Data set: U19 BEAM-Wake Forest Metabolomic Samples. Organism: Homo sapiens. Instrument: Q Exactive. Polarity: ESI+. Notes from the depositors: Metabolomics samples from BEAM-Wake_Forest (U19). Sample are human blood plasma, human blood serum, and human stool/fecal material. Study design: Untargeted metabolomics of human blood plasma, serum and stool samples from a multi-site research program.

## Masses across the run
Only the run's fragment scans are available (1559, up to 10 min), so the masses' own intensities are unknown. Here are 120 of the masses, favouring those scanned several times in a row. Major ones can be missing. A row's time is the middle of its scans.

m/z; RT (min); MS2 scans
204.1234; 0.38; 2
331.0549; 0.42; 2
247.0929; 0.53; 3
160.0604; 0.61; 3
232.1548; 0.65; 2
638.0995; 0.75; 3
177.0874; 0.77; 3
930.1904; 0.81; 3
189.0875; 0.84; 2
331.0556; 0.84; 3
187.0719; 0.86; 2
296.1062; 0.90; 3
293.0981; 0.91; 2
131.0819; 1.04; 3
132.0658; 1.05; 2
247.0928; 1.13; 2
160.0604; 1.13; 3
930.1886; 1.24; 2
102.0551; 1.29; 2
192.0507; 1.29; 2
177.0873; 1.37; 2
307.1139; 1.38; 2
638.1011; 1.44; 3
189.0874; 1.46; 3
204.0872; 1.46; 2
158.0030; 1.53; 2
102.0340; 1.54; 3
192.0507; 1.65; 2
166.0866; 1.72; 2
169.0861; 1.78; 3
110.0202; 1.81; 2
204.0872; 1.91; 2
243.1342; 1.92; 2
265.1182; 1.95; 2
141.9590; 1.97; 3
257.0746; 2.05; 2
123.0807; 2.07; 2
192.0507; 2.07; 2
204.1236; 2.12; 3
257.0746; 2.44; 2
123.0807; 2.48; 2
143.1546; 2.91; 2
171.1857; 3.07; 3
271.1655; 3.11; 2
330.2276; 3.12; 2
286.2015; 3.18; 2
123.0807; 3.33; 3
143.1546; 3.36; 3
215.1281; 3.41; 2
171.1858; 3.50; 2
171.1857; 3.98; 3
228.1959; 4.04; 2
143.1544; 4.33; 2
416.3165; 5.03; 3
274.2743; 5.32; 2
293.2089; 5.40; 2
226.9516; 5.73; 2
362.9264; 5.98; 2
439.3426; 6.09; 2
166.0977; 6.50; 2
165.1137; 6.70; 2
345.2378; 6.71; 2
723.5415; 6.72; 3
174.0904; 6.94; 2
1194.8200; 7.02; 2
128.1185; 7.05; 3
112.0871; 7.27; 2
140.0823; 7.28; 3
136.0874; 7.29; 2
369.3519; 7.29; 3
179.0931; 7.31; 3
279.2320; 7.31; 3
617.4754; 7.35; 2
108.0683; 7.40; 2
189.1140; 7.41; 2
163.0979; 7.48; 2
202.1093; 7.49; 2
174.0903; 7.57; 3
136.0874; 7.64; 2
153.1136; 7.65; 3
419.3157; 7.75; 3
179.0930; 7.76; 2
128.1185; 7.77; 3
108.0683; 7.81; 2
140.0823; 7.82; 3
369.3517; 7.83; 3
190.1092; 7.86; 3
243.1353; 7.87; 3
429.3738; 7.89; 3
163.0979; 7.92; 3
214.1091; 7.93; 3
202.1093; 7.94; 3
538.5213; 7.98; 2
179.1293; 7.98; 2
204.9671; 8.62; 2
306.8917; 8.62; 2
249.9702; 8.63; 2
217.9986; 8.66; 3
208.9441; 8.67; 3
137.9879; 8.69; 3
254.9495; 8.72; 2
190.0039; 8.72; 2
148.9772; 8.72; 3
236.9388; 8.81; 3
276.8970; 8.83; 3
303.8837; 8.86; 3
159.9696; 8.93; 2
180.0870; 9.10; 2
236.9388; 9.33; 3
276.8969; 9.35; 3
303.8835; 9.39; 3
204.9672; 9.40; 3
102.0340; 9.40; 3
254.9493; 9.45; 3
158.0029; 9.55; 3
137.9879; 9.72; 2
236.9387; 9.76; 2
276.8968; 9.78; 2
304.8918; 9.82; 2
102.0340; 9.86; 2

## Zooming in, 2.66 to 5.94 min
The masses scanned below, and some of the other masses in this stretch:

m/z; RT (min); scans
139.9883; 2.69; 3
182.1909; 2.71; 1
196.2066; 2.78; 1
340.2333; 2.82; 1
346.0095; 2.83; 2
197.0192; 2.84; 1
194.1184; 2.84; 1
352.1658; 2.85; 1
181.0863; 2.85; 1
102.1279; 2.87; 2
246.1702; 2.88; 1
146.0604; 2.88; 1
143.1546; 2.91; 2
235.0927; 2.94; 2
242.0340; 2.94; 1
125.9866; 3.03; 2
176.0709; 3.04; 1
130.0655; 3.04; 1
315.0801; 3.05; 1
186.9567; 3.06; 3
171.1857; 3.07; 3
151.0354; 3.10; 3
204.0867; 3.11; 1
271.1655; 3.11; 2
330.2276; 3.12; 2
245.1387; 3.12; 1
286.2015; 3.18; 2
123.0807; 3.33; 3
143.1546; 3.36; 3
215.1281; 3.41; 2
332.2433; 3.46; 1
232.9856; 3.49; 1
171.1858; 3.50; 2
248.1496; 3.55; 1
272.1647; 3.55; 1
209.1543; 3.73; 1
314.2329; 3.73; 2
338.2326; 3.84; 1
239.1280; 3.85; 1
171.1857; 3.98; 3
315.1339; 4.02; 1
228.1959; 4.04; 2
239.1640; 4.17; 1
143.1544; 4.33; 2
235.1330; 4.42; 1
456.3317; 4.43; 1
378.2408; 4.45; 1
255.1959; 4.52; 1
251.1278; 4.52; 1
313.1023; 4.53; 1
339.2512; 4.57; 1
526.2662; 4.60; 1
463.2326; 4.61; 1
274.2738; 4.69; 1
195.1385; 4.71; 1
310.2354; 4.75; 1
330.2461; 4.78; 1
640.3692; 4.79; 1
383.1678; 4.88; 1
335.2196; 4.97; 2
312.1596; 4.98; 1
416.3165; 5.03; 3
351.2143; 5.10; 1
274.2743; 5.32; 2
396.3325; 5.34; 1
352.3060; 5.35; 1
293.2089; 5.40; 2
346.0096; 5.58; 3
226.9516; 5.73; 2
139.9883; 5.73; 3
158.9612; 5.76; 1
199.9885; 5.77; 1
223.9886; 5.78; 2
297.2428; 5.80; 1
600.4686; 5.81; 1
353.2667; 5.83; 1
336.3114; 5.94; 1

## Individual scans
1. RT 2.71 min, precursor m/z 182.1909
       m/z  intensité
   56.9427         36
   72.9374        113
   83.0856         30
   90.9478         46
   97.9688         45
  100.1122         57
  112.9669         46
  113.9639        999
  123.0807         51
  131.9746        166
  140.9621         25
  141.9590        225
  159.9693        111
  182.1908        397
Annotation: Ion formula C12H24N+; adduct and structure open. Much of the strong signal is not assigned to this ion.

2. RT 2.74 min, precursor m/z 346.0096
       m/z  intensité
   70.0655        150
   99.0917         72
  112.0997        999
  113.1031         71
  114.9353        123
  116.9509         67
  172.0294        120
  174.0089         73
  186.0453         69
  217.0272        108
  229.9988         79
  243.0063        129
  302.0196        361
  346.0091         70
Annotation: Reads as iron adduct ion (FeC10H14N2O8+). This scan alone may not settle the call. (p = 0.70)

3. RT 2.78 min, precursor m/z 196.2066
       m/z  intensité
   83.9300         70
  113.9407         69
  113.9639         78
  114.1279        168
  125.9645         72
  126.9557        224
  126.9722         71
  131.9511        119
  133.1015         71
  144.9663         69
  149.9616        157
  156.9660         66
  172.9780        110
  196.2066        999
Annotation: Tentative composition C13H26N+. This scan alone may not settle the call.

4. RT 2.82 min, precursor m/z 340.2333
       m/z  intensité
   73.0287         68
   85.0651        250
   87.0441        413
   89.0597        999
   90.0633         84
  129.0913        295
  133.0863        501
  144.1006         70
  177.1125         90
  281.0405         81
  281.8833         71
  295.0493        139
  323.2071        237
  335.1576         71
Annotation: Tentatively C=CCOCCOCCOCCOCCOCCOCCO (C15H30O7, [M+NH4]+). (p = 0.52).
Fragment ions: 73.0287 = C3H5O2+; 85.0651 = C5H9O+; 87.0441 = C4H7O2+; 89.0597 = C4H9O2+; 129.0913 = C7H13O2+; 133.0863 = C6H13O3+; 177.1125 = C8H17O4+; 323.2071 = C15H31O7+ loss of NH3
Ranked candidates for C15H30O7 [M+NH4]+: C=CCOCCOCCOCCOCCOCCOCCO 52%; C=C(C)OCCOCCOCCOCCOCCOCCO 4%; other 44%

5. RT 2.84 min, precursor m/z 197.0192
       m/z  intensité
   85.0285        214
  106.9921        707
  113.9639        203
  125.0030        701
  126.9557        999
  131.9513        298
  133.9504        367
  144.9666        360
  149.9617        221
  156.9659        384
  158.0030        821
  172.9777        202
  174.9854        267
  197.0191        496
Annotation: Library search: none. Formula: undetermined. By mass alone: 85.0285 C4H5O2+.

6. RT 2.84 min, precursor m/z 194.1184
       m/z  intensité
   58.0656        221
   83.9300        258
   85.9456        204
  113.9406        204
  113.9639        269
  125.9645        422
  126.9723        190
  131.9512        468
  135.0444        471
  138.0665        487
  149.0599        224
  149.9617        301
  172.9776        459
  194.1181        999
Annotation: Tentative composition C11H16NO2+. This scan alone may not settle the call. Much of the strong signal is not assigned to this ion.

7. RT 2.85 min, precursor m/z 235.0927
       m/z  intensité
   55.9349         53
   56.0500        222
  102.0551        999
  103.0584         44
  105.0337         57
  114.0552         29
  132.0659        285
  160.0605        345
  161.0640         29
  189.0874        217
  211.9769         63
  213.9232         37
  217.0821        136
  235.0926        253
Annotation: Likely Ethylenediaminetriacetic acid, O=C(O)CNCCN(CC(=O)O)CC(=O)O (C8H14N2O6, [M+H]+). (p = 0.70). Class: Carboxylic acids and derivatives.
Fragment ions: 56.0500 = C3H6N+; 102.0551 = C4H8NO2+; 105.0337 = C7H5O+; 132.0659 = C5H10NO3+; 160.0605 = C6H10NO4+ loss of C2H5NO2; 189.0874 = C7H13N2O4+ loss of CH2O2; 217.0821 = C8H13N2O5+ loss of H2O; 235.0926 = precursor
Ranked candidates for C8H14N2O6 [M+H]+: Ethylenediaminetriacetic acid, O=C(O)CNCCN(CC(=O)O)CC(=O)O 70%; other 30%

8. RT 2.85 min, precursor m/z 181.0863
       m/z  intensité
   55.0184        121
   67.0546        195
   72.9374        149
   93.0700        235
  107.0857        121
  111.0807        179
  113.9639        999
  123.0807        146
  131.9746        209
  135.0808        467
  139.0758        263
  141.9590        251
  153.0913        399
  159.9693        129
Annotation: Tentative composition C10H13O3+. (p = 0.88).
Fragment ions: 55.0184 = C3H3O+; 67.0546 = C5H7+; 93.0700 = C7H9+ loss of C3H4O3; 107.0857 = C8H11+ loss of C2H2O3; 111.0807 = C7H11O+ loss of C3H2O2; 123.0807 = C8H11O+ loss of C2H2O2; 135.0808 = C9H11O+ loss of CH2O2; 139.0758 = C8H11O2+ loss of C2H2O; 153.0913 = C9H13O2+ loss of CO

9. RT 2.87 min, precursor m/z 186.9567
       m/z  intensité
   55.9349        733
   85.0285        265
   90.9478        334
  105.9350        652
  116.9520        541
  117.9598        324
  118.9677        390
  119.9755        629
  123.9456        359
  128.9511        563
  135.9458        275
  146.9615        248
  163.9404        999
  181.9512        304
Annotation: Likely inorganic or metal-containing ion. (p = 0.80)

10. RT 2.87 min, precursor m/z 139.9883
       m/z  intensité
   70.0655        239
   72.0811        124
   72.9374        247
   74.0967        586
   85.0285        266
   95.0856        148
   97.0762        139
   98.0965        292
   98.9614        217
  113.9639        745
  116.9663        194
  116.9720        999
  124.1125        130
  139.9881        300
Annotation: Likely inorganic or metal-containing ion. (p = 0.80)

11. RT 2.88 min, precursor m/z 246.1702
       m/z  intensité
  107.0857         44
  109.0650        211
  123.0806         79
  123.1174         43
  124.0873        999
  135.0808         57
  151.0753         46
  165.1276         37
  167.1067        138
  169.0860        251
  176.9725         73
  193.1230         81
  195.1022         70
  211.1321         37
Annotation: C12H24NO4+; most likely C12H20O4 as [M+NH4]+. No structure assigned.

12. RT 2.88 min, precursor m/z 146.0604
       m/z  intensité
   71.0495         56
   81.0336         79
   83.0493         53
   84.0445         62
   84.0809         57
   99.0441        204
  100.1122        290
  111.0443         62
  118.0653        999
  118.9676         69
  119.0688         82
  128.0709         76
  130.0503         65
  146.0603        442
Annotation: Tentative composition C9H8NO+. (p = 0.86).
Fragment ions: 81.0336 = C5H5O+ loss of C4H3N; 118.0653 = C8H8N+ loss of CO; 146.0603 = precursor

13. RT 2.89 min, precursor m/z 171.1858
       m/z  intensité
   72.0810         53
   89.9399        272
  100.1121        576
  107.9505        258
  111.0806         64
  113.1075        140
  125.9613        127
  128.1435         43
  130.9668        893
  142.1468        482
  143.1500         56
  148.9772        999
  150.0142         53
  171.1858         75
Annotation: Ion formula C10H23N2+; adduct and structure open. This scan alone may not settle the call. Much of the strong signal is not assigned to this ion.

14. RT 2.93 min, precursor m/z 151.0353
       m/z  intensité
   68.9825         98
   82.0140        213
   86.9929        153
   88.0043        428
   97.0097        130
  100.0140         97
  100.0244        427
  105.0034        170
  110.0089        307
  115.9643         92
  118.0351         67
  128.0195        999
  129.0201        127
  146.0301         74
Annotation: Reads as magnesium adduct ion (MgC5H7N2O2+). This scan alone may not settle the call. (p = 0.77)

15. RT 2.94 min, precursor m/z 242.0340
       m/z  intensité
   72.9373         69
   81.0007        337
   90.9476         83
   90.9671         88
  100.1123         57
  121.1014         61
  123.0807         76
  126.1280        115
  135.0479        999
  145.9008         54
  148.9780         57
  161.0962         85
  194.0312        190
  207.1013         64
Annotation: Tentatively methyl N-(4-methylsulfonylbutyl)carbamodithioate, CSC(=S)NCCCCS(C)(=O)=O (C7H15NO2S3, [M+H]+). This scan alone may not settle the call. (p = 0.67).
Fragment ions: 81.0007 = CH5O2S+; 90.9671 = C2H3S2+; 100.1123 = C6H14N+; 135.0479 = C5H11O2S+; 194.0312 = C6H12NO2S2+ loss of CH4S
Ranked candidates for C7H15NO2S3 [M+H]+: methyl N-(4-methylsulfonylbutyl)carbamodithioate, CSC(=S)NCCCCS(C)(=O)=O 67%; other 33%

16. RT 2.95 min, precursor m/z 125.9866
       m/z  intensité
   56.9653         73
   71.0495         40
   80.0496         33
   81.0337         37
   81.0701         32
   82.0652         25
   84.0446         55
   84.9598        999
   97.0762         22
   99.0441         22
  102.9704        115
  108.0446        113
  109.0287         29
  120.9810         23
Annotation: Reads as calcium adduct ion (CaC3H4NO2+). (p = 0.65)

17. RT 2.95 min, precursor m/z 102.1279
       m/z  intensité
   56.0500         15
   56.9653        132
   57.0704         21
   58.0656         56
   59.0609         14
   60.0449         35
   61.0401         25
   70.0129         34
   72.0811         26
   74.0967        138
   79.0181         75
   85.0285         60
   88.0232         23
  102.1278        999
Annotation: C6H16N+; most likely C6H15N as [M+H]+. No structure assigned.

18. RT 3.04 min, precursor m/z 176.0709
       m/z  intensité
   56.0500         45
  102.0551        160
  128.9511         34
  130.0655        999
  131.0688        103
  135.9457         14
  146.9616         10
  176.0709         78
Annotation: Tentatively Indole-3-acetic acid, O=C(O)Cc1c[nH]c2ccccc12 (C10H9NO2, [M+H]+). (p = 0.68). Class: Indoles and derivatives.
Fragment ions: 56.0500 = C3H6N+; 130.0655 = C9H8N+ loss of CH2O2; 176.0709 = precursor
Ranked candidates for C10H9NO2 [M+H]+: Indole-3-acetic acid, O=C(O)Cc1c[nH]c2ccccc12 68%; other 32%

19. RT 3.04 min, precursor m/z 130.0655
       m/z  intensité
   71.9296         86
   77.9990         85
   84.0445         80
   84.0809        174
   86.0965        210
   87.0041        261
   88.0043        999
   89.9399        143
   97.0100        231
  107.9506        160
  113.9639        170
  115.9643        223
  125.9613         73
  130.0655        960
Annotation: Ion formula C9H8N+; adduct and structure open. Possibly formed in the source. Much of the strong signal is not assigned to this ion.

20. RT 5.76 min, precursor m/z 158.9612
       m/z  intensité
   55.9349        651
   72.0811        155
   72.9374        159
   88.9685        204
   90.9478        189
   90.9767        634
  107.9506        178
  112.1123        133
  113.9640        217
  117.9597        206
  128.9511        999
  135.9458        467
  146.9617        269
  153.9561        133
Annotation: Likely inorganic or metal-containing ion. (p = 0.80)

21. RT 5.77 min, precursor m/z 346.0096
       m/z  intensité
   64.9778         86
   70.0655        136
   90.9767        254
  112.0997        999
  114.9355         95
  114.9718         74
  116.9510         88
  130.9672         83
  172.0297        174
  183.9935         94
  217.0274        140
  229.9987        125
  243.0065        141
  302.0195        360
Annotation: Reads as iron adduct ion (FeC10H14N2O8+). This scan alone may not settle the call. (p = 0.70)

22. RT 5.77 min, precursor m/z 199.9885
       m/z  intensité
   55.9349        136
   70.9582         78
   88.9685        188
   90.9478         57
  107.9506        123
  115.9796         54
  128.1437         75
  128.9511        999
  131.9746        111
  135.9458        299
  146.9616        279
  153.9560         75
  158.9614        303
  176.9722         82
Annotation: Likely inorganic or metal-containing ion. (p = 0.80)

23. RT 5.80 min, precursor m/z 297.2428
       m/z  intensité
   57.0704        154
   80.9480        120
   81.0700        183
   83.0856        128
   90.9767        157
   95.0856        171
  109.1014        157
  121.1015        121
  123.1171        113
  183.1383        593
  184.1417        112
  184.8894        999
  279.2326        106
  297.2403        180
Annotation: Ion formula C18H33O3+; adduct and structure open. (p = 1.00).
Fragment ions: 57.0704 = C4H9+; 81.0700 = C6H9+; 83.0856 = C6H11+; 95.0856 = C7H11+; 109.1014 = C8H13+; 121.1015 = C9H13+; 123.1171 = C9H15+; 183.1383 = C11H19O2+; 279.2326 = C18H31O2+ loss of H2O; 297.2403 = precursor

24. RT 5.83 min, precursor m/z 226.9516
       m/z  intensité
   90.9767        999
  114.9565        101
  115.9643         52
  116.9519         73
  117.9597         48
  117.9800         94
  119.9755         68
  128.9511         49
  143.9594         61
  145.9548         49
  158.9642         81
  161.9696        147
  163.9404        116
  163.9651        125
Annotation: Likely salt cluster ion. (p = 0.80)

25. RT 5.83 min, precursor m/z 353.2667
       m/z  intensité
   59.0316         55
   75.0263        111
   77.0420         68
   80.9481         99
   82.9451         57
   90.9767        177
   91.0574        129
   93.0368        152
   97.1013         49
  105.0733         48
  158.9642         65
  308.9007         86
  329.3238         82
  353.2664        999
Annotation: Ion formula C19H38NaO4+; adduct and structure open. This ion alone may not settle the call.

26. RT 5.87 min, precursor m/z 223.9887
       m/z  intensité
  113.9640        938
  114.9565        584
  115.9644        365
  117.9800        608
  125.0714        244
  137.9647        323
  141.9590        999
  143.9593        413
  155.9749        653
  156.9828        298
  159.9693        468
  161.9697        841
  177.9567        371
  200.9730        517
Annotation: Likely inorganic or metal-containing ion. (p = 0.80)

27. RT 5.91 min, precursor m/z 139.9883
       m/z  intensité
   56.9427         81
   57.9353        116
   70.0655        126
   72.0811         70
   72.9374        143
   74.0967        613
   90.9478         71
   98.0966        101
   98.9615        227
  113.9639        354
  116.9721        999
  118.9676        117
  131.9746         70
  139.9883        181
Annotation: Likely inorganic or metal-containing ion. (p = 0.80)

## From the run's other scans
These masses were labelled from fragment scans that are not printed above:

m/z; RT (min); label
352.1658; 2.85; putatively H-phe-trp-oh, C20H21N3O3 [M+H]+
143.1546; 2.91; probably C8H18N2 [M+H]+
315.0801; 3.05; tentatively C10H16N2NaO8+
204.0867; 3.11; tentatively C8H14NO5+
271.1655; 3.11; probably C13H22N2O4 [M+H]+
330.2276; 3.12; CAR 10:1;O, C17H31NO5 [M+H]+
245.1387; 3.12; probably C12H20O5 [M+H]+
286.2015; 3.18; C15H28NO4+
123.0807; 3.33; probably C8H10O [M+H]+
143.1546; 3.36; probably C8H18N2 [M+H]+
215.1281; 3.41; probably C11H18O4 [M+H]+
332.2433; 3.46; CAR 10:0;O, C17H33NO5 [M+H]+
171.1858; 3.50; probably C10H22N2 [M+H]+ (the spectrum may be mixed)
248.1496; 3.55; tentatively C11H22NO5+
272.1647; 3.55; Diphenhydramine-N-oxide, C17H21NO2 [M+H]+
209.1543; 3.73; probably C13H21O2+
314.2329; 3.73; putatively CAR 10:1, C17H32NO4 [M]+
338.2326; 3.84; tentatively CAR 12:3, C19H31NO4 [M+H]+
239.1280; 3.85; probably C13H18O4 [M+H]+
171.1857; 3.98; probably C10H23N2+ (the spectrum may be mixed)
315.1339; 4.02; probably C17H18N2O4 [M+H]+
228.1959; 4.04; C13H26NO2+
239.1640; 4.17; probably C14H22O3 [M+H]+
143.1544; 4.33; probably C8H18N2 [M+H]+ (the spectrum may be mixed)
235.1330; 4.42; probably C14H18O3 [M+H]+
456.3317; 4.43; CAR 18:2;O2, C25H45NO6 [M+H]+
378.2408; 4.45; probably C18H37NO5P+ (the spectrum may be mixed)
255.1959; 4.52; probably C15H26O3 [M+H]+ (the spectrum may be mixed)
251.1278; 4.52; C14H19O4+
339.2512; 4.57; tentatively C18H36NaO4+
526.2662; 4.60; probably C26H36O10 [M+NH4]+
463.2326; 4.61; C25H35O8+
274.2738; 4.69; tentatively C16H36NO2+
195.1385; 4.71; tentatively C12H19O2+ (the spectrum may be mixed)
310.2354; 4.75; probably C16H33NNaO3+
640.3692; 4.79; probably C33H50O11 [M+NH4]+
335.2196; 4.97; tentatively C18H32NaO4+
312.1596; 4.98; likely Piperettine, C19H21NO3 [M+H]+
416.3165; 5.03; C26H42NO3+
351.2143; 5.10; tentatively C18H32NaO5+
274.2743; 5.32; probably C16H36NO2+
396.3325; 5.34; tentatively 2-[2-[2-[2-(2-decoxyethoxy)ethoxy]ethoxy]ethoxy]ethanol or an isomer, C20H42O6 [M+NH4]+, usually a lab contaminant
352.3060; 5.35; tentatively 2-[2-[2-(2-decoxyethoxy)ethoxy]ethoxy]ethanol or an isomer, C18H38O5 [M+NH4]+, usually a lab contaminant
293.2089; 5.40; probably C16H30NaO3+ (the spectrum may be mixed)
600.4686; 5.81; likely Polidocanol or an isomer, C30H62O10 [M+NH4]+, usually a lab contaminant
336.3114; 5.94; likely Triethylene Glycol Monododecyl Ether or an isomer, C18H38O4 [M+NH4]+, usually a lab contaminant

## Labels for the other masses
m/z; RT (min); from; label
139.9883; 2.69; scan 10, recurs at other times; probably an inorganic or metal-containing ion (perhaps background, or a peak's tail)
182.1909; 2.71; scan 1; probably C12H24N+ (the spectrum may be mixed)
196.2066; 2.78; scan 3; tentatively C13H26N+
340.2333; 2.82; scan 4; tentatively C=CCOCCOCCOCCOCCOCCOCCO, C15H30O7 [M+NH4]+, usually a lab contaminant
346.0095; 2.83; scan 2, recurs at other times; probably an iron adduct ion (perhaps background, or a peak's tail)
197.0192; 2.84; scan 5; unknown
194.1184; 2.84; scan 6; tentatively C11H16NO2+ (the spectrum may be mixed)
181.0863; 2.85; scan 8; tentatively C10H13O3+
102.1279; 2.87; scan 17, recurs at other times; probably C6H15N [M+H]+ (perhaps background, or a peak's tail)
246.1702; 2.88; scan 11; probably C12H20O4 [M+NH4]+
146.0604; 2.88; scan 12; tentatively C9H8NO+
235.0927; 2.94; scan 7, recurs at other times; likely Ethylenediaminetriacetic acid, C8H14N2O6 [M+H]+ (perhaps background, or a peak's tail)
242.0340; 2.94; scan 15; tentatively methyl N-(4-methylsulfonylbutyl)carbamodithioate, C7H15NO2S3 [M+H]+
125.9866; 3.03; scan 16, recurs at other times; probably a calcium adduct ion (perhaps background, or a peak's tail)
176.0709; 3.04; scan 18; tentatively Indole-3-acetic acid, C10H9NO2 [M+H]+
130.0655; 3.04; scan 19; probably C9H8N+ (the spectrum may be mixed)
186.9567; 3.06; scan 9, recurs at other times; probably an inorganic or metal-containing ion (perhaps background, or a peak's tail)
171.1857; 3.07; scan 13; probably C10H23N2+ (the spectrum may be mixed)
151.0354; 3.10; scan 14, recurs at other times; probably a magnesium adduct ion (perhaps background, or a peak's tail)
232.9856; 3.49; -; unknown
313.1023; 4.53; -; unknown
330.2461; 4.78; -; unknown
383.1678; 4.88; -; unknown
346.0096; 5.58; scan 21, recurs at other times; probably an iron adduct ion (perhaps background, or a peak's tail)
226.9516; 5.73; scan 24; probably a salt cluster ion
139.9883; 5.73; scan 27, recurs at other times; probably an inorganic or metal-containing ion (perhaps background, or a peak's tail)
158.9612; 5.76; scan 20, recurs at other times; probably an inorganic or metal-containing ion (perhaps background, or a peak's tail)
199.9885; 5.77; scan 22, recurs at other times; probably an inorganic or metal-containing ion (perhaps background, or a peak's tail)
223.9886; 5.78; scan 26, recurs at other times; probably an inorganic or metal-containing ion (perhaps background, or a peak's tail)
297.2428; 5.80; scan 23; C18H33O3+
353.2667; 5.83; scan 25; probably C19H38NaO4+